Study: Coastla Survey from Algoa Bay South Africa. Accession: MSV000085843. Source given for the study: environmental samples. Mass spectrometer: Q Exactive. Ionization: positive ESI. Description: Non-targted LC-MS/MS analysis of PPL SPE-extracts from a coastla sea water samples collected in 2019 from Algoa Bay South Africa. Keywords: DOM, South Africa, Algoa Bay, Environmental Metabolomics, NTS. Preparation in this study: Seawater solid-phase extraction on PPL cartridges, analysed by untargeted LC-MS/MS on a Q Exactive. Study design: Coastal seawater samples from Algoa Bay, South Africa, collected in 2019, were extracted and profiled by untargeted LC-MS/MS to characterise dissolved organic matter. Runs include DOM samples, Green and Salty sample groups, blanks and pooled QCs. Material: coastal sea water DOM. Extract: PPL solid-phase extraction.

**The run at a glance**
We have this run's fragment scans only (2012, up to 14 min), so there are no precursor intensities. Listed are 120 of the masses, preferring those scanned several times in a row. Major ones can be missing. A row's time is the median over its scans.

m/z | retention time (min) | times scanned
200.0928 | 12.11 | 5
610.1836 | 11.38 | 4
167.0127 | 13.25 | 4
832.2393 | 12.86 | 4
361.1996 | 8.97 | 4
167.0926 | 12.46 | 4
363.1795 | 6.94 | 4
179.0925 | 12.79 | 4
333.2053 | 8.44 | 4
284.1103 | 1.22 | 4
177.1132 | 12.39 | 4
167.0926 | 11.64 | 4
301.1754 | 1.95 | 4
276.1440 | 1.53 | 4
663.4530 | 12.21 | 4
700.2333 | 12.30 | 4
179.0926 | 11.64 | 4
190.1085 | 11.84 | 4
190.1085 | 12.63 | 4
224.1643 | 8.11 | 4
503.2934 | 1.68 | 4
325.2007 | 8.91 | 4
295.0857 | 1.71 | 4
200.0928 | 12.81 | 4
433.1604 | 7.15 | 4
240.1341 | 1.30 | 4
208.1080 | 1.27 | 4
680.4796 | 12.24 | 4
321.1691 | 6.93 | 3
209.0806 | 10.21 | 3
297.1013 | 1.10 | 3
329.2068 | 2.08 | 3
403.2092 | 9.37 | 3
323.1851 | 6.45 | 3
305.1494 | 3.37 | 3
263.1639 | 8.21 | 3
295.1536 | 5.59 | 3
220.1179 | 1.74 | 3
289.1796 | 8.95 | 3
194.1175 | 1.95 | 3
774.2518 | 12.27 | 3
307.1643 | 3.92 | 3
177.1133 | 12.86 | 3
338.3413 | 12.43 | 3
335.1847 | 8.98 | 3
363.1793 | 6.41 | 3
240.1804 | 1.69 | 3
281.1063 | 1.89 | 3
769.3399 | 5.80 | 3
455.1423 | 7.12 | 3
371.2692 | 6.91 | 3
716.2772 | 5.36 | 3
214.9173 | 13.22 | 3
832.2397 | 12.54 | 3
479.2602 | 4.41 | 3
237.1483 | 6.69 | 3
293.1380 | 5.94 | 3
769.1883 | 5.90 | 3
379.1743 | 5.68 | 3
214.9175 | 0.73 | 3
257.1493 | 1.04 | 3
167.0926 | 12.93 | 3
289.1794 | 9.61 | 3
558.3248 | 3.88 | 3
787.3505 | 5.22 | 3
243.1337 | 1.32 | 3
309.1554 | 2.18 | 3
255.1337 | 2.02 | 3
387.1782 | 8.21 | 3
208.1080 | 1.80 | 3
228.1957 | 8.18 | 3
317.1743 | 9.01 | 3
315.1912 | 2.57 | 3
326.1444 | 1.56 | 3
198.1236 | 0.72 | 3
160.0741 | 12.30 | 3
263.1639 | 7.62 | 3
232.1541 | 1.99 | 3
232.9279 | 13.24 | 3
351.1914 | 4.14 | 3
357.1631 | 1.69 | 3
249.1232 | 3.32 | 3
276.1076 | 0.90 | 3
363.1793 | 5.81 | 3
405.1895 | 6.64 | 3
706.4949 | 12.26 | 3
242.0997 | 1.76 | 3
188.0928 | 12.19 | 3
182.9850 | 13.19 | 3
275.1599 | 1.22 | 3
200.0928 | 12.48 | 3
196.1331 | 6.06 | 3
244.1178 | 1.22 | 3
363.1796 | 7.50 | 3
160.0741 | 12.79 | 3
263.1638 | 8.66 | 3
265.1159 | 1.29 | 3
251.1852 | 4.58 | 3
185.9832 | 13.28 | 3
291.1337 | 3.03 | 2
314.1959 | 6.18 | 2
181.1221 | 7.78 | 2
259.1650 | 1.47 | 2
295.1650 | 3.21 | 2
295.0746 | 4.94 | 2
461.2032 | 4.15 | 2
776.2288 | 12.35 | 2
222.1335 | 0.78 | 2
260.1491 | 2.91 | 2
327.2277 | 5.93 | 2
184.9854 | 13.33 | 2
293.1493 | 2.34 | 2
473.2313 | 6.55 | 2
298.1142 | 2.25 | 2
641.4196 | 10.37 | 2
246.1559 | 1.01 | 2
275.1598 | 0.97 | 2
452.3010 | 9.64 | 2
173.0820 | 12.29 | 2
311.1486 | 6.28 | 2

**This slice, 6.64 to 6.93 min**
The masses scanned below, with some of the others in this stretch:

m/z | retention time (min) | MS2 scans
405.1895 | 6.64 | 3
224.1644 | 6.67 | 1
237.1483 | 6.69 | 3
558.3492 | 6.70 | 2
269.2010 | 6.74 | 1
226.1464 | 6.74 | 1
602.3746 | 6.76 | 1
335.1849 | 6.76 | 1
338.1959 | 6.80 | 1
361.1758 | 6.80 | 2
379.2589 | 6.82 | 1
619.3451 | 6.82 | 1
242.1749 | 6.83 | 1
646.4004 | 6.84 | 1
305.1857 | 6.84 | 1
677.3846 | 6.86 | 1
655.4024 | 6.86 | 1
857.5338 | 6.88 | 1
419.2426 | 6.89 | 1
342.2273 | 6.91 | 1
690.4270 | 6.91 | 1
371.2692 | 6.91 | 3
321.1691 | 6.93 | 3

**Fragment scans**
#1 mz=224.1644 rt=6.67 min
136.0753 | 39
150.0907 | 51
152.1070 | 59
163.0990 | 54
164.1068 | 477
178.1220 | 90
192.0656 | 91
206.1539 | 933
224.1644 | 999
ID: Ion C13H22NO2+, likely [M+H]+ of C13H21NO2; structure open. Estimated probability 0.84.
Peak assignments: 224.1644: precursor | 206.1539: C13H20NO+ | 164.1068: C10H14NO+ | 152.1070: C9H14NO+ | 150.0907: C9H12NO+ | 136.0753: C8H10NO+

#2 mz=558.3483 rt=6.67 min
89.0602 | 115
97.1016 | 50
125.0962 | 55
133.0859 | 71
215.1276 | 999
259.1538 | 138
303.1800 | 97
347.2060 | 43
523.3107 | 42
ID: Ion C25H52NO12+, likely [M+NH4]+ of C25H48O12; structure open. Estimated probability 1.00.
Peak assignments: 523.3107: C25H47O11+ | 303.1800: C15H27O6+ | 259.1538: C13H23O5+ | 215.1276: C11H19O4+ | 133.0859: C6H13O3+ | 125.0962: C8H13O+ | 97.1016: C7H13+ | 89.0602: C4H9O2+
Structure candidates for C25H48O12 [M+NH4]+, most likely first: O=C(O)CCCCCCCC(=O)OCCOCCOCCOCCOCCOCCOCCOCCO (in silico): 13% | O=C(CCCCCCCC(=O)OCCOCCOCCOCCO)OCCOCCOCCOCCO (in silico): 9% | something else: 78%

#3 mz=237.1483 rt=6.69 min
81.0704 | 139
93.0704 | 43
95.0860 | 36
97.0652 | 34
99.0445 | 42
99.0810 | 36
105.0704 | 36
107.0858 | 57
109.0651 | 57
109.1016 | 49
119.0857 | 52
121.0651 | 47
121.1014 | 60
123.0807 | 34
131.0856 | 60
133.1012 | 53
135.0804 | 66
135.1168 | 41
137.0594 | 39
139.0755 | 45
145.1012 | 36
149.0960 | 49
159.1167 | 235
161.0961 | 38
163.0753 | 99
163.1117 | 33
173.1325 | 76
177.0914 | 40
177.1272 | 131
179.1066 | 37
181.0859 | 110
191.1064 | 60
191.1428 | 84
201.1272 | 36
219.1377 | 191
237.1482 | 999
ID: Level 3: related to the [M+H-2H2O]+ ion of Dihydroartemisinin, CC1CCC2C(C)C(O)OC3OC4(C)CCC1C32OO4, with -C (-12.0000 Da). 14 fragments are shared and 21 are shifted. That gives C14H21O3+. The formula is firmer than the structure.
Peak assignments: 237.1482: precursor | 219.1377: C14H19O2+ | 201.1272: C14H17O+ | 191.1428: C13H19O+ | 191.1064: C12H15O2+ | 179.1066: C11H15O2+ | 177.1272: C12H17O+ | 173.1325: C13H17+ | 163.1117: C11H15O+ | 161.0961: C11H13O+ | 159.1167: C12H15+ | 149.0960: C10H13O+ | 145.1012: C11H13+ | 139.0755: C8H11O2+ | 137.0594: C8H9O2+ | 135.1168: C10H15+ | 135.0804: C9H11O+ | 133.1012: C10H13+ | 131.0856: C10H11+ | 123.0807: C8H11O+ | 121.1014: C9H13+ | 121.0651: C8H9O+ | 119.0857: C9H11+ | 109.1016: C8H13+ | 109.0651: C7H9O+ | 107.0858: C8H11+ | 105.0704: C8H9+ | 97.0652: C6H9O+ | 95.0860: C7H11+ | 93.0704: C7H9+ | 81.0704: C6H9+

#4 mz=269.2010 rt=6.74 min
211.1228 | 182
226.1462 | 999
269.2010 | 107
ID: Ion C18H25N2+, likely [M+H]+ of C18H24N2; structure open. Estimated probability 1.00.
Peak assignments: 269.2010: precursor | 226.1462: C15H18N2+• | 211.1228: C14H15N2+
Structure candidates for C18H24N2 [M+H]+, most likely first: 4-N-phenyl-1-N,4-N-di(propan-2-yl)benzene-1,4-diamine, CC(C)Nc1ccc(N(c2ccccc2)C(C)C)cc1: 22% | N-propan-2-yl-4-[4-(propan-2-ylamino)phenyl]aniline, CC(C)Nc1ccc(-c2ccc(NC(C)C)cc2)cc1: 3% | something else: 75%

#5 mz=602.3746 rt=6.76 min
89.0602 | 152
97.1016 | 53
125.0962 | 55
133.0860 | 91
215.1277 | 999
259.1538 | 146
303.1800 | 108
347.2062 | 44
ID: Ion C27H56NO13+, likely [M+NH4]+ of C27H52O13; structure open. Estimated probability 0.98.
Peak assignments: 303.1800: C15H27O6+ | 259.1538: C13H23O5+ | 215.1277: C11H19O4+ | 133.0860: C6H13O3+ | 125.0962: C8H13O+ | 97.1016: C7H13+ | 89.0602: C4H9O2+
Structure candidates for C27H52O13 [M+NH4]+, most likely first: O=C(O)CCCCCCCC(=O)OCCOCCOCCOCCOCCOCCOCCOCCOCCO (in silico): 15% | O=C(CCCCCCCC(=O)OCCOCCOCCOCCOCCO)OCCOCCOCCOCCO (in silico): 7% | something else: 78%

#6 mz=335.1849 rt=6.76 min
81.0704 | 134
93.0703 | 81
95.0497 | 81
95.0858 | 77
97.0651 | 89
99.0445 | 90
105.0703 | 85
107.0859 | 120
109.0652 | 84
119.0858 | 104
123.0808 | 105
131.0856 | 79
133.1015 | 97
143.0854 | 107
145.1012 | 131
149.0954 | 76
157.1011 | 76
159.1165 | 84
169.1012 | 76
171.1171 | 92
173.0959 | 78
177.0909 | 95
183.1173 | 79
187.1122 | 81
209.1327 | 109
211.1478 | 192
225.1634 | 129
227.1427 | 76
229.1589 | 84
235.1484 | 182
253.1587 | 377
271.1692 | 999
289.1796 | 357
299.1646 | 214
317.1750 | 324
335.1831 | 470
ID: Ion C19H27O5+, likely [M+H]+ of C19H26O5; structure open. Estimated probability 0.84.
Peak assignments: 335.1831: precursor | 317.1750: C19H25O4+ | 299.1646: C19H23O3+ | 289.1796: C18H25O3+ | 271.1692: C18H23O2+ | 253.1587: C18H21O+ | 235.1484: C18H19+ | 229.1589: C16H21O+ | 227.1427: C16H19O+ | 225.1634: C17H21+ | 211.1478: C16H19+ | 209.1327: C16H17+ | 187.1122: C13H15O+ | 183.1173: C14H15+ | 177.0909: C11H13O2+ | 173.0959: C12H13O+ | 171.1171: C13H15+ | 169.1012: C13H13+ | 159.1165: C12H15+ | 157.1011: C12H13+ | 145.1012: C11H13+ | 143.0854: C11H11+ | 133.1015: C10H13+ | 131.0856: C10H11+ | 123.0808: C8H11O+ | 119.0858: C9H11+ | 109.0652: C7H9O+ | 107.0859: C8H11+ | 105.0703: C8H9+ | 99.0445: C5H7O2+ | 97.0651: C6H9O+ | 95.0858: C7H11+ | 95.0497: C6H7O+ | 93.0703: C7H9+ | 81.0704: C6H9+

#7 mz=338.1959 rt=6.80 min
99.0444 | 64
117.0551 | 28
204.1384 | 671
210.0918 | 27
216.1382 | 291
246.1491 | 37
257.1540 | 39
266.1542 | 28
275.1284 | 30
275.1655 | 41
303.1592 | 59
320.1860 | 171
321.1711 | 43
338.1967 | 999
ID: Composition C18H28NO5+; not identified further. Estimated probability 0.99.
Peak assignments: 338.1967: precursor | 321.1711: C18H25O5+ | 320.1860: C18H26NO4+ | 303.1592: C18H23O4+ | 275.1655: C17H23O3+ | 275.1284: C16H19O4+ | 266.1542: C18H20NO+ | 257.1540: C17H21O2+ | 246.1491: C15H20NO2+ | 216.1382: C14H18NO+ | 204.1384: C13H18NO+ | 117.0551: C5H9O3+ | 99.0444: C5H7O2+

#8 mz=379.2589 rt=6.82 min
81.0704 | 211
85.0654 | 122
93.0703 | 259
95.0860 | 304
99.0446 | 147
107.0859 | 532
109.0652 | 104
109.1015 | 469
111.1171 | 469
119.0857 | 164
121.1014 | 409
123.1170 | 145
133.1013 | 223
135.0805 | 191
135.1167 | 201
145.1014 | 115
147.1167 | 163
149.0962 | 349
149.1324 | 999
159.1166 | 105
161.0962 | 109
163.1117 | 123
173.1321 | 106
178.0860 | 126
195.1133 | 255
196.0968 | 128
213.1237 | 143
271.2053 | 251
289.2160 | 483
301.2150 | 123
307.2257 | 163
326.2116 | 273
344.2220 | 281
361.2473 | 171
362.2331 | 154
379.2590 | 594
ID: Composition C21H35N2O4+; not identified further. Estimated probability 0.96.
Peak assignments: 379.2590: precursor | 362.2331: C21H32NO4+ | 344.2220: C21H30NO3+ | 326.2116: C21H28NO2+ | 289.2160: C19H29O2+ | 271.2053: C19H27O+ | 213.1237: C10H17N2O3+ | 196.0968: C10H14NO3+ | 195.1133: C10H15N2O2+ | 178.0860: C10H12NO2+ | 173.1321: C13H17+ | 163.1117: C11H15O+ | 161.0962: C11H13O+ | 159.1166: C12H15+ | 149.1324: C11H17+ | 149.0962: C10H13O+ | 147.1167: C11H15+ | 145.1014: C11H13+ | 135.1167: C10H15+ | 135.0805: C9H11O+ | 133.1013: C10H13+ | 123.1170: C9H15+ | 121.1014: C9H13+ | 119.0857: C9H11+ | 111.1171: C8H15+ | 109.1015: C8H13+ | 109.0652: C7H9O+ | 107.0859: C8H11+ | 99.0446: C5H7O2+ | 95.0860: C7H11+ | 93.0703: C7H9+ | 85.0654: C5H9O+ | 81.0704: C6H9+

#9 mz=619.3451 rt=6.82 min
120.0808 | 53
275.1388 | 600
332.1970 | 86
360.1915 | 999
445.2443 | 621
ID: Ion formula probably C30H47N6O8+. Estimated probability 0.61.
Peak assignments: 445.2443: C23H33N4O5+ | 332.1970: C18H26N3O3+ | 275.1388: C15H19N2O3+ | 120.0808: C8H10N+

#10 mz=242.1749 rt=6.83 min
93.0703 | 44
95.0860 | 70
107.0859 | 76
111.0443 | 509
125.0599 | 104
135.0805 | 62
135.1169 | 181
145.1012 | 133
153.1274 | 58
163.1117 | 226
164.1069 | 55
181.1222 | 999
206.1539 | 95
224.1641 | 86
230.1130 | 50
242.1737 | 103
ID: Composition C13H24NO3+; not identified further. Estimated probability 1.00.
Peak assignments: 242.1737: precursor | 224.1641: C13H22NO2+ | 206.1539: C13H20NO+ | 181.1222: C11H17O2+ | 164.1069: C10H14NO+ | 163.1117: C11H15O+ | 153.1274: C10H17O+ | 145.1012: C11H13+ | 135.1169: C10H15+ | 125.0599: C7H9O2+ | 111.0443: C6H7O2+ | 107.0859: C8H11+ | 95.0860: C7H11+ | 93.0703: C7H9+

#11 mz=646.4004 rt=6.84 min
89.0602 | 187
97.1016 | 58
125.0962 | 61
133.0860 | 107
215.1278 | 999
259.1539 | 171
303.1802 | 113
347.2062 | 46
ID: Ion C29H60NO14+, likely [M+NH4]+ of C29H56O14; structure open. Estimated probability 0.99.
Peak assignments: 347.2062: C17H31O7+ | 303.1802: C15H27O6+ | 259.1539: C13H23O5+ | 215.1278: C11H19O4+ | 133.0860: C6H13O3+ | 125.0962: C8H13O+ | 97.1016: C7H13+ | 89.0602: C4H9O2+
Structure candidates for C29H56O14 [M+NH4]+, most likely first: O=C(O)CCCCCCCC(=O)OCCOCCOCCOCCOCCOCCOCCOCCOCCOCCO (in silico): 16% | something else: 84%

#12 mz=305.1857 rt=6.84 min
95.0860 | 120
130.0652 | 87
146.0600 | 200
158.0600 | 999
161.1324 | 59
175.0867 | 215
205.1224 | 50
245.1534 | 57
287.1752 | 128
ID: Ion C17H25N2O3+, likely [M+H]+ of C17H24N2O3; structure open. Estimated probability 0.97.
Peak assignments: 287.1752: C17H23N2O2+ | 245.1534: C16H21O2+ | 205.1224: C13H17O2+ | 175.0867: C10H11N2O+ | 161.1324: C12H17+ | 158.0600: C10H8NO+ | 146.0600: C9H8NO+ | 130.0652: C9H8N+ | 95.0860: C7H11+

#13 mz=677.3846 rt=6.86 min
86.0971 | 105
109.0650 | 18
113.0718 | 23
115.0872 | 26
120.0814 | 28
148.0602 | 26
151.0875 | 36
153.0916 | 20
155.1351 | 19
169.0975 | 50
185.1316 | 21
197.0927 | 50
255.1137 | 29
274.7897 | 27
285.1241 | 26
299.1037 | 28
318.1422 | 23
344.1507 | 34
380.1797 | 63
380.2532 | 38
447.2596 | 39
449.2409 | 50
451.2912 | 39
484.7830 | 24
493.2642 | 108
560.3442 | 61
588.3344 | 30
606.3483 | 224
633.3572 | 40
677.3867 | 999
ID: Low-mass fragments fit 169.0975 C8H13N2O2+, 153.0916 C9H13O2+, 120.0814 C8H10N+, 115.0872 C5H11N2O+, 109.0650 C7H9O+, 86.0971 C5H12N+. Formula: undetermined. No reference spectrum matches.

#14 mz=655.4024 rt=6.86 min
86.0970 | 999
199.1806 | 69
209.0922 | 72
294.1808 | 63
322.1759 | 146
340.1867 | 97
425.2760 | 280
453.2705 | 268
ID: Low-mass fragments fit 86.0970 C5H12N+. Formula: undetermined. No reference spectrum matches.

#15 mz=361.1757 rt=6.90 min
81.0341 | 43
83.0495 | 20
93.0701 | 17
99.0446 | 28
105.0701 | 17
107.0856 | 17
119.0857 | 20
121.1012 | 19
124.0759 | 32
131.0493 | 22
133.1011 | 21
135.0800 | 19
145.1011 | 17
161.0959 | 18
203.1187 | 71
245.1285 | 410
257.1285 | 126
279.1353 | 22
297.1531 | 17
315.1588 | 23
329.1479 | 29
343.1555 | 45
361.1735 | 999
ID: Ranked ion formulas (unconfirmed): C19H25N2O5+, score 0.64. The first would be C19H24N2O5 as [M+H]+. Under C19H25N2O5+: fragments: 279.1353 C14H19N2O4+, 257.1285 C15H17N2O2+, 245.1285 C14H17N2O2+, 203.1187 C12H15N2O+, 161.0959 C11H13O+, 145.1011 C11H13+, 135.0800 C9H11O+, 133.1011 C10H13+, 131.0493 C9H7O+, 124.0759 C7H10NO+, 121.1012 C9H13+, 119.0857 C9H11+, 107.0856 C8H11+, 105.0701 C8H9+, 99.0446 C5H7O2+, 93.0701 C7H9+, 83.0495 C5H7O+, 81.0341 C5H5O+. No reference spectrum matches.

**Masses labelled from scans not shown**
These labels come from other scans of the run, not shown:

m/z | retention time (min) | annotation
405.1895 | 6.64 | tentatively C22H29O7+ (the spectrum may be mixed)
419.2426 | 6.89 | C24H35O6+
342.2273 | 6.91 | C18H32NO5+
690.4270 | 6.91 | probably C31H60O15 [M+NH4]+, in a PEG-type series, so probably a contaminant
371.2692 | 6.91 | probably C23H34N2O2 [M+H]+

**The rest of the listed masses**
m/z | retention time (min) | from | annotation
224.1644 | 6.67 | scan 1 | probably C13H21NO2 [M+H]+
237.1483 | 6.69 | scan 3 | C14H21O3+
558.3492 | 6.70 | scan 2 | probably C25H48O12 [M+NH4]+, in a PEG-type series, so probably a contaminant
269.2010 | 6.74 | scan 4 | probably C18H24N2 [M+H]+
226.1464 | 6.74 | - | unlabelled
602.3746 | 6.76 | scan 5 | probably C27H52O13 [M+NH4]+, in a PEG-type series, so probably a contaminant
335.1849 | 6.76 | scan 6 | probably C19H26O5 [M+H]+
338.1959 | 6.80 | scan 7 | C18H28NO5+
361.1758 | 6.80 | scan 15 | unlabelled
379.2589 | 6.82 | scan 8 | C21H35N2O4+
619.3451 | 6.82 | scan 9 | tentatively C30H47N6O8+
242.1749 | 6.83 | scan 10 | C13H24NO3+
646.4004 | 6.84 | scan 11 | probably C29H56O14 [M+NH4]+, in a PEG-type series, so probably a contaminant
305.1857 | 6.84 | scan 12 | probably C17H24N2O3 [M+H]+
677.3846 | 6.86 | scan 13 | unlabelled
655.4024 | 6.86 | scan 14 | unlabelled
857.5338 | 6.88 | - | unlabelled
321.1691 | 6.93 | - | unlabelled